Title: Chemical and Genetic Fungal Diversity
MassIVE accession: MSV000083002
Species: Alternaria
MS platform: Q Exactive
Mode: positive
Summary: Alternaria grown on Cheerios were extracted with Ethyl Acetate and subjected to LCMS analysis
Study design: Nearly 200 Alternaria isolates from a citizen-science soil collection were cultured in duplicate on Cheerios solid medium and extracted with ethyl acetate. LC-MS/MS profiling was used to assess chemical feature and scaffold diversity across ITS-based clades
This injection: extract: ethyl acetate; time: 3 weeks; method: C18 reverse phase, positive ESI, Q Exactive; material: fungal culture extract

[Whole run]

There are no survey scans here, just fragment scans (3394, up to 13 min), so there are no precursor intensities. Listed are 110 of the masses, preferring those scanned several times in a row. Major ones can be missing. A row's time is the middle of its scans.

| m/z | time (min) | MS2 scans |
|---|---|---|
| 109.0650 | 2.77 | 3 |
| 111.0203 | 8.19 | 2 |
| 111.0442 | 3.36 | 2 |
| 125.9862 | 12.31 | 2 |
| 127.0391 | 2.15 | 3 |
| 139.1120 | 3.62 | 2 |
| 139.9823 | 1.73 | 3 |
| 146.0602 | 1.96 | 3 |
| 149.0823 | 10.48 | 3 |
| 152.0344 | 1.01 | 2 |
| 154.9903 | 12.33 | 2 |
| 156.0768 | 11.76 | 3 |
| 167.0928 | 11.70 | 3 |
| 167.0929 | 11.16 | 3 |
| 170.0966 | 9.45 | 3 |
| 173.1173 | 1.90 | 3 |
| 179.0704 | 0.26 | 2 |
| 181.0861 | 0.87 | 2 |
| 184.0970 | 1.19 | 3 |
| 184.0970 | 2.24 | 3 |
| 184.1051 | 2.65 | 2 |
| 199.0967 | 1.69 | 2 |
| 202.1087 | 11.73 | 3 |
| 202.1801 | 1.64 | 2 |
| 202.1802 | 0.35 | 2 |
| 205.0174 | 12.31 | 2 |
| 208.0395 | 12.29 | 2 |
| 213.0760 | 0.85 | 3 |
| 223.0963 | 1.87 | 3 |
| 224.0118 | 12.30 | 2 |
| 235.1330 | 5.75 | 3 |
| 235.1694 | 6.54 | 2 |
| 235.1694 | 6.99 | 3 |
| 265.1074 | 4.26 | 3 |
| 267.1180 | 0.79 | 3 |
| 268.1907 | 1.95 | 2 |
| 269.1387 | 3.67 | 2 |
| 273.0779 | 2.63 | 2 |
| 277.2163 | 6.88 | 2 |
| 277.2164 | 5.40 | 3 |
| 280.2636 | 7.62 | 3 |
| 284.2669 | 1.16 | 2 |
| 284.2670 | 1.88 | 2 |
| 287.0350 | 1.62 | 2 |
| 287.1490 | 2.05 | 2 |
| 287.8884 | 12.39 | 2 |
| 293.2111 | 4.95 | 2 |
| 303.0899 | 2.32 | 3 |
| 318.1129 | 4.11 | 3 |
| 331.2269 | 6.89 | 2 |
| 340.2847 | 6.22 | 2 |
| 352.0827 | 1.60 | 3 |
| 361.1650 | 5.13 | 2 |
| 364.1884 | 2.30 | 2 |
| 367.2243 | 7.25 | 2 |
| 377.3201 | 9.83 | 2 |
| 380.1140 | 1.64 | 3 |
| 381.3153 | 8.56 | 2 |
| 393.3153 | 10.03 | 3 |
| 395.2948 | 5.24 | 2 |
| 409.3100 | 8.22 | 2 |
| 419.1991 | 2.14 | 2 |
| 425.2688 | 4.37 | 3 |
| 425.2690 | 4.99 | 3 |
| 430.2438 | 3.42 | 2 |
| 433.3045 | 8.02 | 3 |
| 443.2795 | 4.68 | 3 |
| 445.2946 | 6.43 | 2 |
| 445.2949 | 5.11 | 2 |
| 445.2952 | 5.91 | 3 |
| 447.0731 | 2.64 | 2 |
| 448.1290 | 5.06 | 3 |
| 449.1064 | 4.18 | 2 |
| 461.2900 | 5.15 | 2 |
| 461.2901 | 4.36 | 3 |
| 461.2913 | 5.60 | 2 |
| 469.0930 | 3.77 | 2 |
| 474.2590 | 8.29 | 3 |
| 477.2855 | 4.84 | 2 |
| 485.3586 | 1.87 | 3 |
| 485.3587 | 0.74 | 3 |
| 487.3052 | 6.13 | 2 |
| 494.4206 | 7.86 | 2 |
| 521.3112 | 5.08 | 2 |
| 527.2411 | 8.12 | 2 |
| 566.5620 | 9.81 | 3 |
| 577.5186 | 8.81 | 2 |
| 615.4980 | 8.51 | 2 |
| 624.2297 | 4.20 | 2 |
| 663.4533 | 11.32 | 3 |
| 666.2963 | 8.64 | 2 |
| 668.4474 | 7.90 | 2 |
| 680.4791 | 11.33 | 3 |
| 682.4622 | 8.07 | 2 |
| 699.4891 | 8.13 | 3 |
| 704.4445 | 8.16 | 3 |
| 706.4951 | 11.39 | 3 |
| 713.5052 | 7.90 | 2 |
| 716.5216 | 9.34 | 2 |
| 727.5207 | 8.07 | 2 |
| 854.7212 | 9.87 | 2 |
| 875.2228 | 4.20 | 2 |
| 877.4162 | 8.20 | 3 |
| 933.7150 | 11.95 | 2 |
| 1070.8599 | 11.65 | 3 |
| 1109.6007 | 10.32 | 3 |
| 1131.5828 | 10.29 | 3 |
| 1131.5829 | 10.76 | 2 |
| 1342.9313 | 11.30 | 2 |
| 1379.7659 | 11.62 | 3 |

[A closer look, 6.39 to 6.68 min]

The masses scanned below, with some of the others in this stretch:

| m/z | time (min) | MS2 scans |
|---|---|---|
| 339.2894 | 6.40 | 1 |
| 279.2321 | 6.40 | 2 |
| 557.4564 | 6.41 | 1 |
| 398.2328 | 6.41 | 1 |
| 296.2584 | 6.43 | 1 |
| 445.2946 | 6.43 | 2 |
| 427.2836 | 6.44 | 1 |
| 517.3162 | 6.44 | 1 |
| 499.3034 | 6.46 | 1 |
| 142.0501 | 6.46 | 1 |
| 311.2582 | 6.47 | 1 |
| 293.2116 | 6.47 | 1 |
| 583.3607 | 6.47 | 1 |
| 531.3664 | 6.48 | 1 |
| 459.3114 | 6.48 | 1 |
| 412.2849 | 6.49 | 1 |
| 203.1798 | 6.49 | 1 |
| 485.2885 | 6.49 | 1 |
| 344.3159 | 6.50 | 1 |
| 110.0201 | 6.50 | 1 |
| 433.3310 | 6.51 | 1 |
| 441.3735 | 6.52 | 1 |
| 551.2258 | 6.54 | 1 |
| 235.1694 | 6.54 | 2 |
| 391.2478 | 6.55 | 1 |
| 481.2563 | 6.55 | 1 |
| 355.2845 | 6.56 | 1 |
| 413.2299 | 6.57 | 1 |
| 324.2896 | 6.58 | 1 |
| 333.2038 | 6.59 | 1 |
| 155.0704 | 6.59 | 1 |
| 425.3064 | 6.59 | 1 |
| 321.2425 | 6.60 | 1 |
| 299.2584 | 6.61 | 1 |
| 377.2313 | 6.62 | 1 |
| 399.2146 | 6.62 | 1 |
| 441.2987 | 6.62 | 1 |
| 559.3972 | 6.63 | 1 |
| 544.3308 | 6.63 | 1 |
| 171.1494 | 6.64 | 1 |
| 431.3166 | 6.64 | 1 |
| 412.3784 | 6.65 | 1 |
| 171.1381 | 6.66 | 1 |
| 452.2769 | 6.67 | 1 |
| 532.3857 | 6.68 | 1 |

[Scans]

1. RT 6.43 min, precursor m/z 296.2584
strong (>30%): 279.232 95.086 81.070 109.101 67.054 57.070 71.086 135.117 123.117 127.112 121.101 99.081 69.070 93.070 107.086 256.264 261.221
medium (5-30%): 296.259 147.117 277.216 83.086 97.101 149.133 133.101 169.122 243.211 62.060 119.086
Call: Ion formula C18H34NO2+; adduct and structure open. (p = 1.00).
Annotated peaks: 57.070: C4H9+; 67.054: C5H7+; 69.070: C5H9+; 71.086: C5H11+; 81.070: C6H9+; 83.086: C6H11+; 93.070: C7H9+; 95.086: C7H11+; 97.101: C7H13+; 99.081: C6H11O+; 107.086: C8H11+; 109.101: C8H13+; 119.086: C9H11+; 121.101: C9H13+; 123.117: C9H15+; 127.112: C8H15O+; 133.101: C10H13+; 135.117: C10H15+; 147.117: C11H15+; 149.133: C11H17+; 169.122: C10H17O2+; 243.211: C18H27+ (loss of 2 H2O + NH3); 261.221: C18H29O+ (loss of H2O + NH3); 279.232: C18H31O2+ (loss of NH3); 296.259: C18H34NO2+ (precursor)

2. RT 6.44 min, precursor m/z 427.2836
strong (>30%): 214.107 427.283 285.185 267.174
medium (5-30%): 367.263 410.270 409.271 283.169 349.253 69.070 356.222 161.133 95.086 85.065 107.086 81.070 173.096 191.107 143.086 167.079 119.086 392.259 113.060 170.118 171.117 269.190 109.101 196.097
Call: Tentative composition C27H39O4+. (p = 0.63).
Annotated peaks: 69.070: C5H9+; 81.070: C6H9+; 85.065: C5H9O+; 95.086: C7H11+; 107.086: C8H11+; 109.101: C8H13+; 113.060: C6H9O2+; 119.086: C9H11+; 143.086: C11H11+; 161.133: C12H17+; 171.117: C13H15+; 173.096: C12H13O+; 191.107: C12H15O2+; 267.174: C19H23O+; 269.190: C19H25O+; 283.169: C19H23O2+; 285.185: C19H25O2+; 349.253: C25H33O+ (loss of C2H6O3); 367.263: C25H35O2+ (loss of C2H4O2); 427.283: C27H39O4+ (precursor)

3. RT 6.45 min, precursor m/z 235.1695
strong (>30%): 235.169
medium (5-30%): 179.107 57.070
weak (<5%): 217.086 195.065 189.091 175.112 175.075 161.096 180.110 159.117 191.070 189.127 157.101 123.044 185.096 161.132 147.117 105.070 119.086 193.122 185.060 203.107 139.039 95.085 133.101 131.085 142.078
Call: C15H23O2+; most likely C15H22O2 as [M+H]+. No structure assigned. (p = 0.95).
Annotated peaks: 57.070: C4H9+; 123.044: C7H7O2+; 157.101: C12H13+; 159.117: C12H15+ (loss of C3H8O2); 161.096: C11H13O+ (loss of C4H10O); 175.112: C12H15O+ (loss of C3H8O); 179.107: C11H15O2+ (loss of C4H8); 189.127: C13H17O+ (loss of C2H6O); 235.169: C15H23O2+ (precursor)
Possible structures for C15H22O2 [M+H]+ (probability): 3,5-Ditert-butyl-4-hydroxybenzaldehyde, CC(C)(C)c1cc(C=O)cc(C(C)(C)C)c1O, p=0.38; 3,5-Di-tert-butylsalicylaldehyde, CC(C)(C)c1cc(C=O)c(O)c(C(C)(C)C)c1, p=0.19; 3,5-Di-tert-butylbenzoic acid, CC(C)(C)c1cc(C(=O)O)cc(C(C)(C)C)c1, p=0.04; none of these, p=0.39

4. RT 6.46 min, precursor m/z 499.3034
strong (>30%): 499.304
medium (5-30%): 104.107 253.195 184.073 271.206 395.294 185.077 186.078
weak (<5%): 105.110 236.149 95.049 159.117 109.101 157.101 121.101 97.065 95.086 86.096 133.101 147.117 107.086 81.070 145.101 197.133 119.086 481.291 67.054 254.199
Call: Low-mass fragments fit 159.117 C12H15+, 157.101 C12H13+, 147.117 C11H15+, 145.101 C11H13+, 133.101 C10H13+, 121.101 C9H13+, 119.086 C9H11+, 109.101 C8H13+, 107.086 C8H11+, 104.107 C5H14NO+, 97.065 C6H9O+, 95.086 C7H11+, 95.049 C6H7O+, 86.096 C5H12N+, 81.070 C6H9+, 67.054 C5H7+. Possible markers: 104.107 (choline). No formula scored well. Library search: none.

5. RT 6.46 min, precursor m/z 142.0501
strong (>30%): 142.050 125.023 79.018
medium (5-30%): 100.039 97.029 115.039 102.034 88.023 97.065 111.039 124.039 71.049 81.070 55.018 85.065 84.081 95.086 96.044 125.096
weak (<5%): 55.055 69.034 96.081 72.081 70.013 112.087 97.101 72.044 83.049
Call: Tentative composition C6H8NO3+. (p = 0.56).
Annotated peaks: 55.018: C3H3O+ (loss of C3H5NO2); 55.055: C4H7+ (loss of C2HNO3); 69.034: C4H5O+ (loss of C2H3NO2); 71.049: C4H7O+ (loss of C2HNO2); 72.044: C3H6NO+ (loss of C3H2O2); 79.018: C5H3O+ (loss of CH5NO2); 83.049: C5H7O+ (loss of CHNO2); 96.044: C5H6NO+ (loss of CH2O2); 97.029: C5H5O2+ (loss of CH3NO); 100.039: C4H6NO2+ (loss of C2H2O); 115.039: C5H7O3+ (loss of HCN); 124.039: C6H6NO2+ (loss of H2O); 125.023: C6H5O3+ (loss of NH3); 142.050: C6H8NO3+ (precursor)

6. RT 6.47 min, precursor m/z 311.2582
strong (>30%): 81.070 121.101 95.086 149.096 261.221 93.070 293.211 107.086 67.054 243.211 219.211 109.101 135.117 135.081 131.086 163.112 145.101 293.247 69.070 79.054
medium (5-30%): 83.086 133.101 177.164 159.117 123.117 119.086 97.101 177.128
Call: Ion formula C19H35O3+; adduct and structure open. (p = 1.00).
Annotated peaks: 67.054: C5H7+; 69.070: C5H9+; 79.054: C6H7+; 81.070: C6H9+; 83.086: C6H11+; 93.070: C7H9+; 95.086: C7H11+; 97.101: C7H13+; 107.086: C8H11+; 109.101: C8H13+; 119.086: C9H11+; 121.101: C9H13+; 123.117: C9H15+; 131.086: C10H11+; 133.101: C10H13+; 135.081: C9H11O+; 135.117: C10H15+; 145.101: C11H13+; 149.096: C10H13O+; 159.117: C12H15+; 163.112: C11H15O+; 177.164: C13H21+; 219.211: C16H27+ (loss of C3H8O3); 243.211: C18H27+; 261.221: C18H29O+; 293.247: C19H33O2+ (loss of H2O)

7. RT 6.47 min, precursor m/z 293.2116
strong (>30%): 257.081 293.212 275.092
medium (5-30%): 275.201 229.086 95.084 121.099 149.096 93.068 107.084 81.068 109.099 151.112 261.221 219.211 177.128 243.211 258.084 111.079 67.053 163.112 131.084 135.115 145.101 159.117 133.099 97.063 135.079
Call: Ion formula C18H29O3+; adduct and structure open. A better scan would help confirm this. Some main peaks are unassigned, so the spectrum may be mixed.

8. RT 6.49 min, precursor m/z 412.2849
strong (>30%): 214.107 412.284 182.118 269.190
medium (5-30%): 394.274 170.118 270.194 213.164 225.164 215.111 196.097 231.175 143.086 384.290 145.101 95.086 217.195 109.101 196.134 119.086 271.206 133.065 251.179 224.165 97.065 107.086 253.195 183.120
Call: C26H38NO3+; most likely C26H37NO3 as [M+H]+. No structure assigned. (p = 0.81). Likely class: Prenol lipids.
Annotated peaks: 95.086: C7H11+; 97.065: C6H9O+; 107.086: C8H11+; 109.101: C8H13+; 119.086: C9H11+; 133.065: C9H9O+; 143.086: C11H11+; 145.101: C11H13+; 170.118: C9H16NO2+; 182.118: C10H16NO2+; 196.097: C10H14NO3+; 196.134: C11H18NO2+; 213.164: C16H21+; 217.195: C16H25+; 224.165: C13H22NO2+; 225.164: C17H21+; 231.175: C16H23O+; 251.179: C19H23+; 253.195: C19H25+; 269.190: C19H25O+; 271.206: C19H27O+; 384.290: C25H38NO2+ (loss of CO); 394.274: C26H36NO2+ (loss of H2O); 412.284: C26H38NO3+ (precursor)

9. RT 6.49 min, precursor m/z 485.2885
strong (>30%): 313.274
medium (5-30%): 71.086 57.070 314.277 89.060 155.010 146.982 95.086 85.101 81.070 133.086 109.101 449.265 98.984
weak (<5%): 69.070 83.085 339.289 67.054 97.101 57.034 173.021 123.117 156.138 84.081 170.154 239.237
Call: Tentatively the lipid LPG 16:0 (C22H45O9P, [M+H]+). (p = 0.65).
Annotated peaks: 57.070: C4H9+; 69.070: C5H9+; 71.086: C5H11+; 81.070: C6H9+; 83.085: C6H11+; 85.101: C6H13+; 89.060: C4H9O2+; 95.086: C7H11+; 98.984: H4O4P+; 109.101: C8H13+; 133.086: C6H13O3+; 155.010: C3H8O5P+; 313.274: C19H37O3+; 339.289: C21H39O3+

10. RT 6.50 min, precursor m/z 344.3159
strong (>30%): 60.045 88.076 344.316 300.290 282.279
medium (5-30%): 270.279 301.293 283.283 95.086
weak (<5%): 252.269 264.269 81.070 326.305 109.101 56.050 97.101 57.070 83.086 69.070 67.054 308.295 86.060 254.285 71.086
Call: C20H42NO3+; most likely C20H41NO3 as [M+H]+. No structure assigned. (p = 0.70).
Annotated peaks: 60.045: C2H6NO+; 81.070: C6H9+; 88.076: C4H10NO+; 95.086: C7H11+; 109.101: C8H13+; 252.269: C17H34N+ (loss of C3H8O3); 264.269: C18H34N+; 270.279: C17H36NO+ (loss of C3H6O2); 282.279: C18H36NO+ (loss of C2H6O2); 300.290: C18H38NO2+ (loss of C2H4O); 326.305: C20H40NO2+ (loss of H2O); 344.316: C20H42NO3+ (precursor)
Possible structures for C20H41NO3 [M+H]+ (probability): 4-(hydroxymethyl)-2-methyl-6-tetradecyl-1,3-oxazinan-5-ol, CCCCCCCCCCCCCCC1OC(C)NC(CO)C1O, p=0.39; none of these, p=0.61

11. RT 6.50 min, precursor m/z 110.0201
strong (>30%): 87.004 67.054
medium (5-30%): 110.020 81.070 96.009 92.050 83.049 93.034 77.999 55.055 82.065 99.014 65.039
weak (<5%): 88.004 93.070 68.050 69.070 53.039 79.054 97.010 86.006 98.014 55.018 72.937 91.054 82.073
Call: Reads as inorganic or metal-containing ion. A better scan would help confirm this. (p = 0.89)

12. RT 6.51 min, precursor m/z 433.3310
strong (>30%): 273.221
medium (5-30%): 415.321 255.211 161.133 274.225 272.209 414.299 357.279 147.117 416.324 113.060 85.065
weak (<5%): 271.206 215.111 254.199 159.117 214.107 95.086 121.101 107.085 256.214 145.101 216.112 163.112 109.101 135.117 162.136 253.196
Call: [M+H]+ of C27H44O4; a weak lead is Barbourgenin, CC1C2C(CC3C4CCC5CC(O)CCC5(C)C4CCC32C)OC12CCC(CO)CO2 or something close to it. (p = 0.51).
Annotated peaks: 85.065: C5H9O+; 113.060: C6H9O2+; 147.117: C11H15+; 161.133: C12H17+; 255.211: C19H27+; 271.206: C19H27O+; 273.221: C19H29O+; 357.279: C24H37O2+ (loss of C3H8O2); 415.321: C27H43O3+ (loss of H2O)

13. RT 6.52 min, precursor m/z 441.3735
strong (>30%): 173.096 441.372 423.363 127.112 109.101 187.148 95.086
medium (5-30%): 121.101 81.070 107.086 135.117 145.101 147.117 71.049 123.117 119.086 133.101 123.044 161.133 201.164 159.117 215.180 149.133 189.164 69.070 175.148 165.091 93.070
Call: Ion formula C30H49O2+; adduct and structure open. (p = 1.00).
Annotated peaks: 69.070: C5H9+; 71.049: C4H7O+; 81.070: C6H9+; 93.070: C7H9+; 95.086: C7H11+; 107.086: C8H11+; 109.101: C8H13+; 119.086: C9H11+; 121.101: C9H13+; 123.044: C7H7O2+; 123.117: C9H15+; 127.112: C8H15O+; 133.101: C10H13+; 135.117: C10H15+; 145.101: C11H13+; 147.117: C11H15+; 149.133: C11H17+; 159.117: C12H15+; 161.133: C12H17+; 165.091: C10H13O2+; 173.096: C12H13O+; 175.148: C13H19+; 187.148: C14H19+; 189.164: C14H21+; 201.164: C15H21+; 215.180: C16H23+; 423.363: C30H47O+ (loss of H2O); 441.372: C30H49O2+ (precursor)

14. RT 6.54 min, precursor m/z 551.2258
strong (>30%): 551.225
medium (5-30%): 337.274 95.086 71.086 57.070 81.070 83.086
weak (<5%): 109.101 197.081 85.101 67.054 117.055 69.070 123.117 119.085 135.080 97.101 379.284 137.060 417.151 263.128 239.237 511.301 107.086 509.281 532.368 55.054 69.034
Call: Low-mass fragments fit 137.060 C8H9O2+, 135.080 C9H11O+, 123.117 C9H15+, 119.085 C9H11+, 117.055 C5H9O3+, 109.101 C8H13+, 107.086 C8H11+, 97.101 C7H13+, 95.086 C7H11+, 85.101 C6H13+, 83.086 C6H11+, 81.070 C6H9+, 71.086 C5H11+, 69.070 C5H9+, 69.034 C4H5O+, 67.054 C5H7+, 57.070 C4H9+, 55.054 C4H7+. Ranked ion formulas (unconfirmed): C24H40O12P+, score 0.32. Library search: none.

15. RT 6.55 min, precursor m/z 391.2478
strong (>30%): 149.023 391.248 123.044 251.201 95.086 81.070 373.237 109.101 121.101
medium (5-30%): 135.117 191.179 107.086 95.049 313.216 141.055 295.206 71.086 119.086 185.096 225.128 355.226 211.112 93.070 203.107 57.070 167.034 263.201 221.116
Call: Ion formula C23H35O5+; adduct and structure open. (p = 1.00). Likely class: Prenol lipids.
Annotated peaks: 57.070: C4H9+; 71.086: C5H11+; 81.070: C6H9+; 93.070: C7H9+; 95.049: C6H7O+; 95.086: C7H11+; 107.086: C8H11+; 109.101: C8H13+; 119.086: C9H11+; 121.101: C9H13+; 123.044: C7H7O2+; 135.117: C10H15+; 141.055: C7H9O3+; 149.023: C8H5O3+; 167.034: C8H7O4+; 185.096: C13H13O+; 191.179: C14H23+; 203.107: C13H15O2+; 211.112: C15H15O+; 251.201: C16H27O2+; 263.201: C17H27O2+; 295.206: C21H27O+; 313.216: C21H29O2+ (loss of C2H6O3); 355.226: C23H31O3+ (loss of 2 H2O); 373.237: C23H33O4+ (loss of H2O); 391.248: C23H35O5+ (precursor)

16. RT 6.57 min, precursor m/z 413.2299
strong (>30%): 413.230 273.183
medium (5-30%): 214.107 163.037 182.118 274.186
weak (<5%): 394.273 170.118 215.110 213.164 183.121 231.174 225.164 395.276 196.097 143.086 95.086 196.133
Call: [M+Na]+ of C23H34O5; a weak lead is Tricycloalternarene D, CC(=O)COC(C)CCCC(C)C1=CCC2(C)OC3=C(CC12)C(=O)C(O)CC3 or something close to it. (p = 0.50).
Annotated peaks: 163.037: C7H8NaO3+; 273.183: C16H26NaO2+; 413.230: C23H34NaO5+ (precursor)
Possible structures for C23H34O5 [M+Na]+ (probability): Tricycloalternarene D, CC(=O)COC(C)CCCC(C)C1=CCC2(C)OC3=C(CC12)C(=O)C(O)CC3, p=0.42; CC(=O)OCC(C)CCCC(C)C1=CCC2(C)OC3=C(CC12)C(=O)C(O)CC3, p=0.10; none of these, p=0.48

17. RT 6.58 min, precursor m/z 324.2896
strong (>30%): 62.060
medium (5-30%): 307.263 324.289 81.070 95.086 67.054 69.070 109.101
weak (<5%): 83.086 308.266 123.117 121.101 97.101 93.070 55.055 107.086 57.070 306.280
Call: [M+H]+ of NAE 18:2, C20H37NO2. (p = 0.96).
Annotated peaks: 62.060: C2H8NO+; 67.054: C5H7+; 69.070: C5H9+; 81.070: C6H9+; 83.086: C6H11+; 95.086: C7H11+; 109.101: C8H13+; 307.263: C20H35O2+ (loss of NH3); 324.289: C20H38NO2+ (precursor)

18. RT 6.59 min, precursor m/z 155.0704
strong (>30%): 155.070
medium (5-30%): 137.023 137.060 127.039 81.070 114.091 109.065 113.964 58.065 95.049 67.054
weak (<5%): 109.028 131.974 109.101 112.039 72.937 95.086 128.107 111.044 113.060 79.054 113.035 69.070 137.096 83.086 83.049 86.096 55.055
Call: C8H11O3+; most likely C8H10O3 as [M+H]+. No structure assigned. (p = 0.74).
Annotated peaks: 55.055: C4H7+; 67.054: C5H7+ (loss of C3H4O3); 69.070: C5H9+ (loss of C3H2O3); 79.054: C6H7+ (loss of C2H4O3); 81.070: C6H9+ (loss of C2H2O3); 83.049: C5H7O+ (loss of C3H4O2); 83.086: C6H11+ (loss of C2O3); 95.049: C6H7O+ (loss of C2H4O2); 109.028: C6H5O2+ (loss of C2H6O); 109.065: C7H9O+ (loss of CH2O2); 111.044: C6H7O2+ (loss of C2H4O); 113.060: C6H9O2+ (loss of C2H2O); 127.039: C6H7O3+ (loss of C2H4); 137.060: C8H9O2+ (loss of H2O); 155.070: C8H11O3+ (precursor)

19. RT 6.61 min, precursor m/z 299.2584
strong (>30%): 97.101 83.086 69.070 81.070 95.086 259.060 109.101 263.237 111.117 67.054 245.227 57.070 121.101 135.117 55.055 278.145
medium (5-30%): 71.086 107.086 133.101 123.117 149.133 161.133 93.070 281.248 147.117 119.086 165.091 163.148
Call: Ion formula C18H35O3+; adduct and structure open. (p = 1.00).
Annotated peaks: 55.055: C4H7+; 57.070: C4H9+; 67.054: C5H7+; 69.070: C5H9+; 71.086: C5H11+; 81.070: C6H9+; 83.086: C6H11+; 93.070: C7H9+; 95.086: C7H11+; 97.101: C7H13+; 107.086: C8H11+; 109.101: C8H13+; 111.117: C8H15+; 119.086: C9H11+; 121.101: C9H13+; 123.117: C9H15+; 133.101: C10H13+; 135.117: C10H15+; 147.117: C11H15+; 149.133: C11H17+; 161.133: C12H17+; 163.148: C12H19+; 245.227: C18H29+ (loss of 3 H2O); 263.237: C18H31O+ (loss of 2 H2O); 281.248: C18H33O2+ (loss of H2O)

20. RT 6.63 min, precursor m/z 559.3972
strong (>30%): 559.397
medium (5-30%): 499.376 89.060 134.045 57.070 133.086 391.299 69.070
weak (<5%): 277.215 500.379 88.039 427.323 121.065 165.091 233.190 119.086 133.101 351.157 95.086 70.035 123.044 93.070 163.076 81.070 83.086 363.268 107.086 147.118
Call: C32H56NaO6+; most likely C32H56O6 as [M+Na]+. No structure assigned. A better scan would help confirm this. (p = 0.82).
Annotated peaks: 57.070: C4H9+; 69.070: C5H9+; 81.070: C6H9+; 83.086: C6H11+; 93.070: C7H9+; 95.086: C7H11+; 107.086: C8H11+; 119.086: C9H11+; 121.065: C8H9O+; 123.044: C7H7O2+; 133.101: C10H13+; 147.118: C11H15+; 163.076: C10H11O2+; 165.091: C10H13O2+; 233.190: C16H25O+; 277.215: C18H29O2+; 499.376: C30H52NaO4+ (loss of C2H4O2); 559.397: C32H56NaO6+ (precursor)

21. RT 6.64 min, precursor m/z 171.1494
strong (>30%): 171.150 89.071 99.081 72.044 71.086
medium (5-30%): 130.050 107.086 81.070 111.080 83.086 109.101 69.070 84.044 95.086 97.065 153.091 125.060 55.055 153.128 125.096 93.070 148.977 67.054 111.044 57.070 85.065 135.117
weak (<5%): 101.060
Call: C9H19N2O+; most likely C9H18N2O as [M+H]+. No structure assigned. (p = 0.92).
Annotated peaks: 55.055: C4H7+; 57.070: C4H9+; 67.054: C5H7+; 69.070: C5H9+; 71.086: C5H11+; 72.044: C3H6NO+ (loss of C6H13N); 81.070: C6H9+ (loss of C3H10N2O); 83.086: C6H11+ (loss of C3H8N2O); 84.044: C4H6NO+ (loss of C5H13N); 85.065: C5H9O+ (loss of C4H10N2); 89.071: C3H9N2O+ (loss of C6H10); 93.070: C7H9+; 95.086: C7H11+ (loss of C2H8N2O); 97.065: C6H9O+ (loss of C3H10N2); 99.081: C6H11O+ (loss of C3H8N2); 107.086: C8H11+; 109.101: C8H13+ (loss of CH6N2O); 111.080: C7H11O+ (loss of C2H8N2); 125.096: C8H13O+ (loss of CH6N2); 171.150: C9H19N2O+ (precursor)
Possible structures for C9H18N2O [M+H]+ (probability): 3-Cyclohexyl-1,1-dimethylurea, CN(C)C(=O)NC1CCCCC1, p=0.22; none of these, p=0.78

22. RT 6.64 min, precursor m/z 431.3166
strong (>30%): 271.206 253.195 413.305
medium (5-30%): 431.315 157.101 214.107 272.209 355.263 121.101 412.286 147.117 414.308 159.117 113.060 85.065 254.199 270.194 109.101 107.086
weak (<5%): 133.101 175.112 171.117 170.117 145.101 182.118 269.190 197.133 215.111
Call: C27H43O4+; most likely C27H42O4 as [M+H]+. No structure assigned. (p = 0.99). Likely class: Steroids and steroid derivatives.
Annotated peaks: 85.065: C5H9O+; 107.086: C8H11+; 109.101: C8H13+; 113.060: C6H9O2+; 121.101: C9H13+; 133.101: C10H13+; 145.101: C11H13+; 147.117: C11H15+; 157.101: C12H13+; 159.117: C12H15+; 171.117: C13H15+; 175.112: C12H15O+; 253.195: C19H25+; 271.206: C19H27O+; 355.263: C24H35O2+ (loss of C3H8O2); 413.305: C27H41O3+ (loss of H2O); 431.315: C27H43O4+ (precursor)

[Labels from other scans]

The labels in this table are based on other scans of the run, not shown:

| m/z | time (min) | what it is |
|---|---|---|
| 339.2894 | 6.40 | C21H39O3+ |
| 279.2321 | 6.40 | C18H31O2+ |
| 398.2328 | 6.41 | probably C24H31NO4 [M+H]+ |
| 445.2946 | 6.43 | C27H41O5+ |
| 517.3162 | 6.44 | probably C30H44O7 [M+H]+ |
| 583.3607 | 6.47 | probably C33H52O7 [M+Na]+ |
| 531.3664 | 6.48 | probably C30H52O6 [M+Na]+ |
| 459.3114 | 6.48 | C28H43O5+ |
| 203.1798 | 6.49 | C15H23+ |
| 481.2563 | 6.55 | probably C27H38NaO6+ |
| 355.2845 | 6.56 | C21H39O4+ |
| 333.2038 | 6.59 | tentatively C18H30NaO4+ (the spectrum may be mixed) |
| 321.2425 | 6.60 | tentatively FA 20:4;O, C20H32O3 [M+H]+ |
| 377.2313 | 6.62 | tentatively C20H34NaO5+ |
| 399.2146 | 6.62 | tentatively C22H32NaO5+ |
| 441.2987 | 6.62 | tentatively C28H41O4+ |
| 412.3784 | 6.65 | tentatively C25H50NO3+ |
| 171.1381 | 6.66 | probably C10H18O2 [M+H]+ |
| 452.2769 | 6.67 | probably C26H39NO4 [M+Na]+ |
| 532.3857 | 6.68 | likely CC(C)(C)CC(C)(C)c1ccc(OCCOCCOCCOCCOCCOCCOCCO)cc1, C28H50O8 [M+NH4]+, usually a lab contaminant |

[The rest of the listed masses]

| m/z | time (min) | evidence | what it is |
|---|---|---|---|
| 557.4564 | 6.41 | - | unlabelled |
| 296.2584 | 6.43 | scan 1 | C18H34NO2+ |
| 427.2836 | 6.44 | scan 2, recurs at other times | tentatively C27H39O4+ (perhaps background, or a peak's tail) |
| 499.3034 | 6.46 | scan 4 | unlabelled |
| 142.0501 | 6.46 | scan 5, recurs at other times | tentatively C6H8NO3+ (perhaps background, or a peak's tail) |
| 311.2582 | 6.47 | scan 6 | C19H35O3+ |
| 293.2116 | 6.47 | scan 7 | probably C18H29O3+ (the spectrum may be mixed) |
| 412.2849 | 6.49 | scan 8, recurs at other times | probably C26H37NO3 [M+H]+ (perhaps background, or a peak's tail) |
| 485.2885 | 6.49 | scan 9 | tentatively LPG 16:0, C22H45O9P [M+H]+ |
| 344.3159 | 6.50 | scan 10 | probably C20H41NO3 [M+H]+ |
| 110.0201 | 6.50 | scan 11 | probably an inorganic or metal-containing ion |
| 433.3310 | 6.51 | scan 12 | tentatively Barbourgenin or an isomer, C27H44O4 [M+H]+ |
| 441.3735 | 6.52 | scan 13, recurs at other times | C30H49O2+ (perhaps background, or a peak's tail) |
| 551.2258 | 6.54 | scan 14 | unlabelled |
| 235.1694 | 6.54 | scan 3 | probably C15H22O2 [M+H]+ |
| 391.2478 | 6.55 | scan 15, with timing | probably [M+H]+ of the molecule that gives 413.2299 (tentatively Tricycloalternarene D or an isomer) |
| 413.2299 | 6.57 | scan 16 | tentatively Tricycloalternarene D or an isomer, C23H34O5 [M+Na]+ |
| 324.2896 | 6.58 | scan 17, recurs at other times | NAE 18:2, C20H37NO2 [M+H]+ (perhaps background, or a peak's tail) |
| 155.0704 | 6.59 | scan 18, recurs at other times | probably C8H10O3 [M+H]+ (perhaps background, or a peak's tail) |
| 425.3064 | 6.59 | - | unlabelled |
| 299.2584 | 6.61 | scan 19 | C18H35O3+ |
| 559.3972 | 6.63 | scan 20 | probably C32H56O6 [M+Na]+ |
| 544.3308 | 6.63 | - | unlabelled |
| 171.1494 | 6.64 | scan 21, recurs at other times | probably C9H18N2O [M+H]+ (perhaps background, or a peak's tail) |
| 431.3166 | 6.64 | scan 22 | probably C27H42O4 [M+H]+ |

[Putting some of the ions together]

- At 6.57 min, 2 masses probably come from one molecule, tentatively Tricycloalternarene D or an isomer (C23H34O5): 413.2299 [M+Na]+ and 391.2478 [M+H]+.